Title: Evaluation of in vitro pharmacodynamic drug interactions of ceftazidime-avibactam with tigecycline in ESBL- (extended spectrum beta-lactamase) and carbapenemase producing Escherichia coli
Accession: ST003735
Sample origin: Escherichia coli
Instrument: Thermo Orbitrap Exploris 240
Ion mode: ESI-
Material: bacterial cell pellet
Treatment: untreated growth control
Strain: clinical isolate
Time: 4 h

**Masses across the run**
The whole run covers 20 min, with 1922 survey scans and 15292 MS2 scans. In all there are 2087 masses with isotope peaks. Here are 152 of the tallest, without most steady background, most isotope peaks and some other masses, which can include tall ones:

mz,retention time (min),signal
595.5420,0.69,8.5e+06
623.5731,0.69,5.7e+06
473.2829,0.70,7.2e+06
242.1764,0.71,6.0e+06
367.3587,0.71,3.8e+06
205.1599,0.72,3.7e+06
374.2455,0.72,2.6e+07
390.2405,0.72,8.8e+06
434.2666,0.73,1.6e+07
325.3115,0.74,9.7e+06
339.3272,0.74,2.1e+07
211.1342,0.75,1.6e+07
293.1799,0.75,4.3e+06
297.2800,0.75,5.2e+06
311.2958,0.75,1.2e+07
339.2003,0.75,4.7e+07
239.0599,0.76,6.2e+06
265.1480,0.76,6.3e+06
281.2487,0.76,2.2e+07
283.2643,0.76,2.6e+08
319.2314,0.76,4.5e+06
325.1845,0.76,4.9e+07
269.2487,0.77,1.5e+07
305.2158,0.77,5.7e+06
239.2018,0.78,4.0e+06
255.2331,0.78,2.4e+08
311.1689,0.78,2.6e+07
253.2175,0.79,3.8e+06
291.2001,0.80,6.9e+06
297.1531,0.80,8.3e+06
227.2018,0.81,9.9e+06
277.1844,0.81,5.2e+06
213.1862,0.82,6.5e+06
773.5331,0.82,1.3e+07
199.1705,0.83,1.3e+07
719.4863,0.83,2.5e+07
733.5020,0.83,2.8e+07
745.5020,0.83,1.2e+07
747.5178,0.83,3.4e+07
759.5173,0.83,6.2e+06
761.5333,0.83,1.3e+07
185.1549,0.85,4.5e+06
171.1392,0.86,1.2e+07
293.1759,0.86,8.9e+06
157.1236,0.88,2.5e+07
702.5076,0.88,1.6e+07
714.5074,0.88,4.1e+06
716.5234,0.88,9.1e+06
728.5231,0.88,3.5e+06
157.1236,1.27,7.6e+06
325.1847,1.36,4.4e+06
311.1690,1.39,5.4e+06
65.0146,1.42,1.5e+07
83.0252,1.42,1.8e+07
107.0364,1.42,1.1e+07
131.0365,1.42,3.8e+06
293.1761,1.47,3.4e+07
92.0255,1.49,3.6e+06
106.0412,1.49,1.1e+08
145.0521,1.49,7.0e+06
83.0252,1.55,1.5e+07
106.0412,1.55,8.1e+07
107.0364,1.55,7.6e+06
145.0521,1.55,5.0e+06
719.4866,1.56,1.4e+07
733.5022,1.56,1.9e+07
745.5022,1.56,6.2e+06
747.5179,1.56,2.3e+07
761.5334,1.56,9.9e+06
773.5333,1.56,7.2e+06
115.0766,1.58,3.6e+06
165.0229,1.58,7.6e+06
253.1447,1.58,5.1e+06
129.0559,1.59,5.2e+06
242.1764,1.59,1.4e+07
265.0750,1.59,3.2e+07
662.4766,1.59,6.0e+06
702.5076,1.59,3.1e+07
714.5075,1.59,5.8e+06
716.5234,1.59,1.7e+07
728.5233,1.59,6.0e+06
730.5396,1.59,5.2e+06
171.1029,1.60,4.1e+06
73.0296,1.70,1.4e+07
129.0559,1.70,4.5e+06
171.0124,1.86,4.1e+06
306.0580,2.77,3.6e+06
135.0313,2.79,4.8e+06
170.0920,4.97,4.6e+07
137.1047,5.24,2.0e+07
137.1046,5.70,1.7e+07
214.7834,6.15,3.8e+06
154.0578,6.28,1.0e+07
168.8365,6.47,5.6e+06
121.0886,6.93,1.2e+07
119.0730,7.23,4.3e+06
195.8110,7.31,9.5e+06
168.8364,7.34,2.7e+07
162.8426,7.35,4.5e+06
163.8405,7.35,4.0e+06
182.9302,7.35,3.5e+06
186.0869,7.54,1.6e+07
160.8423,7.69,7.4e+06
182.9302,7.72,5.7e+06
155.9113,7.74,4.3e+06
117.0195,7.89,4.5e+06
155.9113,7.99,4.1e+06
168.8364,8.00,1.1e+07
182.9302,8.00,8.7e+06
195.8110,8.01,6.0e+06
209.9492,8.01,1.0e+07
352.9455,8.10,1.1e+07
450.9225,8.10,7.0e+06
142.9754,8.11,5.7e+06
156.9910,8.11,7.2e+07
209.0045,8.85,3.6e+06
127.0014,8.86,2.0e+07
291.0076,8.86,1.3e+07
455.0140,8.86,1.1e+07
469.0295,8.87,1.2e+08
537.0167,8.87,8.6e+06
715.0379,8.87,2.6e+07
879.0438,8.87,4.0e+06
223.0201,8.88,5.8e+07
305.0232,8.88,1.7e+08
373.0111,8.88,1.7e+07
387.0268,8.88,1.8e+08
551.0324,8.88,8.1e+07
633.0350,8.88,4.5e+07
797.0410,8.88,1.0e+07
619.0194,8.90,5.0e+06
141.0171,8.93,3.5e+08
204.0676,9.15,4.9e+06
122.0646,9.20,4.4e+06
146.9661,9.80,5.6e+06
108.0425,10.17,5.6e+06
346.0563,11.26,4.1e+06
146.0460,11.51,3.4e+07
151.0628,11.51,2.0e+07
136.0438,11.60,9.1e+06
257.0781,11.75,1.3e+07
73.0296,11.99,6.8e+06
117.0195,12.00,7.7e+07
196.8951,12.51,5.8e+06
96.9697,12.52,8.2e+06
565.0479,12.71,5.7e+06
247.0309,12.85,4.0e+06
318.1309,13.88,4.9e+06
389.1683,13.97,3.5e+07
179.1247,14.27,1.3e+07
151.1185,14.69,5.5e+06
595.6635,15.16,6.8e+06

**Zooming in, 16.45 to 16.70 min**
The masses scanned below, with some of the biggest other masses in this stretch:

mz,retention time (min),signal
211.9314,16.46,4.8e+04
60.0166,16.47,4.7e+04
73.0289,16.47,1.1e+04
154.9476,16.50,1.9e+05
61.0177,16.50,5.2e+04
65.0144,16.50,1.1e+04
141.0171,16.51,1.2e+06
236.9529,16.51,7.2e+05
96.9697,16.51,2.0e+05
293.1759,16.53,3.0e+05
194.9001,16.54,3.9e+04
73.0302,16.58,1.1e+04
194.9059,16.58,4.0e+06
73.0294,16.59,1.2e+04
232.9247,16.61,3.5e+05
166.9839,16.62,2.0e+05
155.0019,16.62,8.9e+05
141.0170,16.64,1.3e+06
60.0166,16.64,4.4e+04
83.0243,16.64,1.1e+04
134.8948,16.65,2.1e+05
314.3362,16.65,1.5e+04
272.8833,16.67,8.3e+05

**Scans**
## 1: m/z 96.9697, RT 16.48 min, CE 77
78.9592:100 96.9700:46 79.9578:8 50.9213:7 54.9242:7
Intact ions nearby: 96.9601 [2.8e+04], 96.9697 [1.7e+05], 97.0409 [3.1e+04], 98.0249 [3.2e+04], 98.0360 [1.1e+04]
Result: Best ion formula, uncertain: CH2ClO3-.
Structure candidates for CH3ClO3 [M-H]-, most likely first: chloromethanetriol, OC(O)(O)Cl, p=0.37 | something else, p=0.63
Peak assignments: 78.9592 CClO2- (loss of H2O) | 96.9700 CH2ClO3- (precursor)

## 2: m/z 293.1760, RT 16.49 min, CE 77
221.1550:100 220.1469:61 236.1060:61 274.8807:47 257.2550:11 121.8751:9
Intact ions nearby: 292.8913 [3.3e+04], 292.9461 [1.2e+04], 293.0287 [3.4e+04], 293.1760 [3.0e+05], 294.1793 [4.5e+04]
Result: Tentative formulas, best first: C17H25O4- 0.79.

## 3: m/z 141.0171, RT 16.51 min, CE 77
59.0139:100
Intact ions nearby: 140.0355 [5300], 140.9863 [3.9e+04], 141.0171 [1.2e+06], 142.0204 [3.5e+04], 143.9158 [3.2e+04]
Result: Best ion formula, uncertain: C4H6NaO4-. This ion alone may not settle the call.
Peak assignments: 59.0139 C2H3O2- (loss of C2H3NaO2)

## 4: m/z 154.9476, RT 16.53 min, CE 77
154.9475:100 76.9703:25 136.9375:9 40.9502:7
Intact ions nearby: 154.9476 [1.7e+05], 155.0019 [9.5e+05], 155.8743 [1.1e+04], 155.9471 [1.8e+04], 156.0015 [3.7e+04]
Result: Best ion formula, uncertain: C2H3O4S2-. The spectrum may be mixed.
Peak assignments: 76.9703 CHO2S- (loss of CH2O2S) | 136.9375 C2HO3S2- (loss of H2O) | 154.9475 C2H3O4S2- (precursor)

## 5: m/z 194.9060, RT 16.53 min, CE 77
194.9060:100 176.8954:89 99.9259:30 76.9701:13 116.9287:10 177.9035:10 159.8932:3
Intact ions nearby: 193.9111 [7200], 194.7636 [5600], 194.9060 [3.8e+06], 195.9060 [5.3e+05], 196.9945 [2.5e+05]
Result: Reads as inorganic or metal-containing ion.

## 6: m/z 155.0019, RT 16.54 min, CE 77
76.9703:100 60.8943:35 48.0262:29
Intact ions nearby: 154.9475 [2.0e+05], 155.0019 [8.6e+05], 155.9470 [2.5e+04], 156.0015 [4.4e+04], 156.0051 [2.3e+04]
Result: Best ion formula, uncertain: C3H7O5S-.
Structure candidates for C3H8O5S [M-H]-, most likely first: methyl 2,2-dihydroxyethanesulfonate, COS(=O)(=O)CC(O)O, p=0.14 | 2-hydroxypropan-2-yl hydrogen sulfate, CC(C)(O)OS(=O)(=O)O, p=0.04 | something else, p=0.82
Peak assignments: 76.9703 CHO2S- (loss of C2H6O3)

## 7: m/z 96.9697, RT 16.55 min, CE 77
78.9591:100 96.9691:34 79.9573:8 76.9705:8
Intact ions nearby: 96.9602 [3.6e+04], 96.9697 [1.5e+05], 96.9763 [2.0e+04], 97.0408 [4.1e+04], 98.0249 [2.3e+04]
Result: Best ion formula, uncertain: CH2ClO3-. A better scan would help confirm this.
Structure candidates for CH3ClO3 [M-H]-, most likely first: chloromethanetriol, OC(O)(O)Cl, p=0.21 | something else, p=0.79
Peak assignments: 78.9591 CClO2- (loss of H2O) | 96.9691 CH2ClO3- (precursor)

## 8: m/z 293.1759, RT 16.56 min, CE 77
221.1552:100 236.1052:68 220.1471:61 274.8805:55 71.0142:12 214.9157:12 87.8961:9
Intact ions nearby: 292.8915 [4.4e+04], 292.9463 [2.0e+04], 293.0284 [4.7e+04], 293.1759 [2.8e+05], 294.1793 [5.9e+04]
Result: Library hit: 6-Gingerol; C17H26O4; [M-H]-; CCCCCC(O)CC(=O)CCc1ccc(O)c(OC)c1. (Phenols).
Peak assignments: 71.0142 C3H3O2- | 220.1471 C14H20O2-• | 221.1552 C14H21O2- (loss of C3H4O2) | 236.1052 C13H16O4-•

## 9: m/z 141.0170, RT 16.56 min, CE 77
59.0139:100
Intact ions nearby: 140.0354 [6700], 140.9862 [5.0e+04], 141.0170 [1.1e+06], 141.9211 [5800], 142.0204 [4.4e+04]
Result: Best ion formula, uncertain: C4H6NaO4-. This ion alone may not settle the call.
Peak assignments: 59.0139 C2H3O2- (loss of C2H3NaO2)

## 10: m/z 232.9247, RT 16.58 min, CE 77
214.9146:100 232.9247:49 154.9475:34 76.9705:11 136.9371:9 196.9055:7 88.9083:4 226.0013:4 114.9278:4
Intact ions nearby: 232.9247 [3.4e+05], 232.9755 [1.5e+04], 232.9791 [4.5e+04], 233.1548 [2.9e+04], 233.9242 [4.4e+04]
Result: Reads as inorganic or metal-containing ion.

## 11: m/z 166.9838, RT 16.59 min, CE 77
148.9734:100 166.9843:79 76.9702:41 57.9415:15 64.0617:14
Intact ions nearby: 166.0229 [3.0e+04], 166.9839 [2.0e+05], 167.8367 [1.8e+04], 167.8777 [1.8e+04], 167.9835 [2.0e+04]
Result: Best ion formula, uncertain: C4H7O3S2-. A better scan would help confirm this.
Peak assignments: 76.9702 CHO2S- (loss of C3H6OS) | 148.9734 C4H5O2S2- (loss of H2O) | 166.9843 C4H7O3S2- (precursor)

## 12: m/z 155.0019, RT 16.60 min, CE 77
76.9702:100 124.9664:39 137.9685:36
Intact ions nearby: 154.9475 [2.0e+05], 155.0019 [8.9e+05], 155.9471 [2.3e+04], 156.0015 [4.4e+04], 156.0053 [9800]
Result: Best ion formula, uncertain: C3H7O5S-.
Structure candidates for C3H8O5S [M-H]-, most likely first: methyl 2,2-dihydroxyethanesulfonate, COS(=O)(=O)CC(O)O, p=0.14 | 2-hydroxypropan-2-yl hydrogen sulfate, CC(C)(O)OS(=O)(=O)O, p=0.04 | something else, p=0.82
Peak assignments: 76.9702 CHO2S- (loss of C2H6O3)

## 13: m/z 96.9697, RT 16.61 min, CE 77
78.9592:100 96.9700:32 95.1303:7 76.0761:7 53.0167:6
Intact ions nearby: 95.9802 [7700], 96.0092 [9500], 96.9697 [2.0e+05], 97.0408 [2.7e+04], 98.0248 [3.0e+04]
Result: Best ion formula, uncertain: CH2ClO3-.
Structure candidates for CH3ClO3 [M-H]-, most likely first: chloromethanetriol, OC(O)(O)Cl, p=0.37 | something else, p=0.63
Peak assignments: 78.9592 CClO2- (loss of H2O) | 96.9700 CH2ClO3- (precursor)

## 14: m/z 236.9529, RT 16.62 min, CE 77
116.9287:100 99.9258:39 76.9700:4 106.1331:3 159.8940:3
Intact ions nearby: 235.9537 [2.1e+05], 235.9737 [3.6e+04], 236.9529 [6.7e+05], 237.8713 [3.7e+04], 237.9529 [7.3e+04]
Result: Reads as inorganic or metal-containing ion. A better scan would help confirm this.

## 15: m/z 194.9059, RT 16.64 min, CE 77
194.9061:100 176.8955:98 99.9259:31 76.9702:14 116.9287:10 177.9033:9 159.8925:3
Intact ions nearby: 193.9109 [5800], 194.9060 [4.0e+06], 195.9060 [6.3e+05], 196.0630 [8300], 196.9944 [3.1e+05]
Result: Reads as inorganic or metal-containing ion.

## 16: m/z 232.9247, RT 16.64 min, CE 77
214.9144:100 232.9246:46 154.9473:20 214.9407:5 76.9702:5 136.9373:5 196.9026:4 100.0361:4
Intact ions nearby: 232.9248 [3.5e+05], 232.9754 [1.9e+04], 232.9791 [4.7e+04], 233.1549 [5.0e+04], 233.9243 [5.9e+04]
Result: Reads as inorganic or metal-containing ion.

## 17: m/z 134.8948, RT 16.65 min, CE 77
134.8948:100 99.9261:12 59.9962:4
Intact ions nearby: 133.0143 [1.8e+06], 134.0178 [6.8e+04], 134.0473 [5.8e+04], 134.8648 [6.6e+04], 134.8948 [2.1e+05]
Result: Reads as inorganic or metal-containing ion. A better scan would help confirm this.

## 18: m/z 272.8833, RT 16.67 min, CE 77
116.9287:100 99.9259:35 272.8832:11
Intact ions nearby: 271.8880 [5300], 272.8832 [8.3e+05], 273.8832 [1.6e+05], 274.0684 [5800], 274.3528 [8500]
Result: Reads as inorganic or metal-containing ion. A better scan would help confirm this.

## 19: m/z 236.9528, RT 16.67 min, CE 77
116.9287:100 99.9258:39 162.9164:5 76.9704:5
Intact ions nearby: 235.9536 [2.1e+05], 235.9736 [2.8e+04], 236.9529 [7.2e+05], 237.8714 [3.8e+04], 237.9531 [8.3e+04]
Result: Reads as inorganic or metal-containing ion. A better scan would help confirm this.

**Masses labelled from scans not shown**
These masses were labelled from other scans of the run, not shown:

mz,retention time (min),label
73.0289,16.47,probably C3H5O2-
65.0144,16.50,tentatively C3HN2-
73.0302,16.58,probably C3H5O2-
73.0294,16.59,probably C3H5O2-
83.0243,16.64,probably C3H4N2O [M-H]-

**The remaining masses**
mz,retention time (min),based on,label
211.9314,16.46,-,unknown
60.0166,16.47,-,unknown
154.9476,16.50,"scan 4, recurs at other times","tentatively C2H3O4S2- (the spectrum may be mixed) (perhaps background, or a peak's tail)"
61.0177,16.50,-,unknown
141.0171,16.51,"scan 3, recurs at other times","tentatively C4H6NaO4- (perhaps background, or a peak's tail)"
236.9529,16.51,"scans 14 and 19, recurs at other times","probably an inorganic or metal-containing ion (perhaps background, or a peak's tail)"
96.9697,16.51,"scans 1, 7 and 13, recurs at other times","tentatively CH2ClO3- (perhaps background, or a peak's tail)"
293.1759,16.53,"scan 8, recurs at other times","putatively 6-Gingerol, C17H26O4 [M-H]- (perhaps background, or a peak's tail)"
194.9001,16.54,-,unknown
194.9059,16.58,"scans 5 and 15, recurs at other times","probably an inorganic or metal-containing ion (perhaps background, or a peak's tail)"
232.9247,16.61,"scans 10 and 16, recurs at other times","probably an inorganic or metal-containing ion (perhaps background, or a peak's tail)"
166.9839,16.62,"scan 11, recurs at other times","tentatively C4H7O3S2- (perhaps background, or a peak's tail)"
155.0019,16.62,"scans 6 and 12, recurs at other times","tentatively C3H7O5S- (perhaps background, or a peak's tail)"
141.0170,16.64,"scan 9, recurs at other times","tentatively C4H6NaO4- (perhaps background, or a peak's tail)"
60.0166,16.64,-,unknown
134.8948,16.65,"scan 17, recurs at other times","probably an inorganic or metal-containing ion (perhaps background, or a peak's tail)"
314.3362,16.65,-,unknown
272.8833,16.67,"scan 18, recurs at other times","probably an inorganic or metal-containing ion (perhaps background, or a peak's tail)"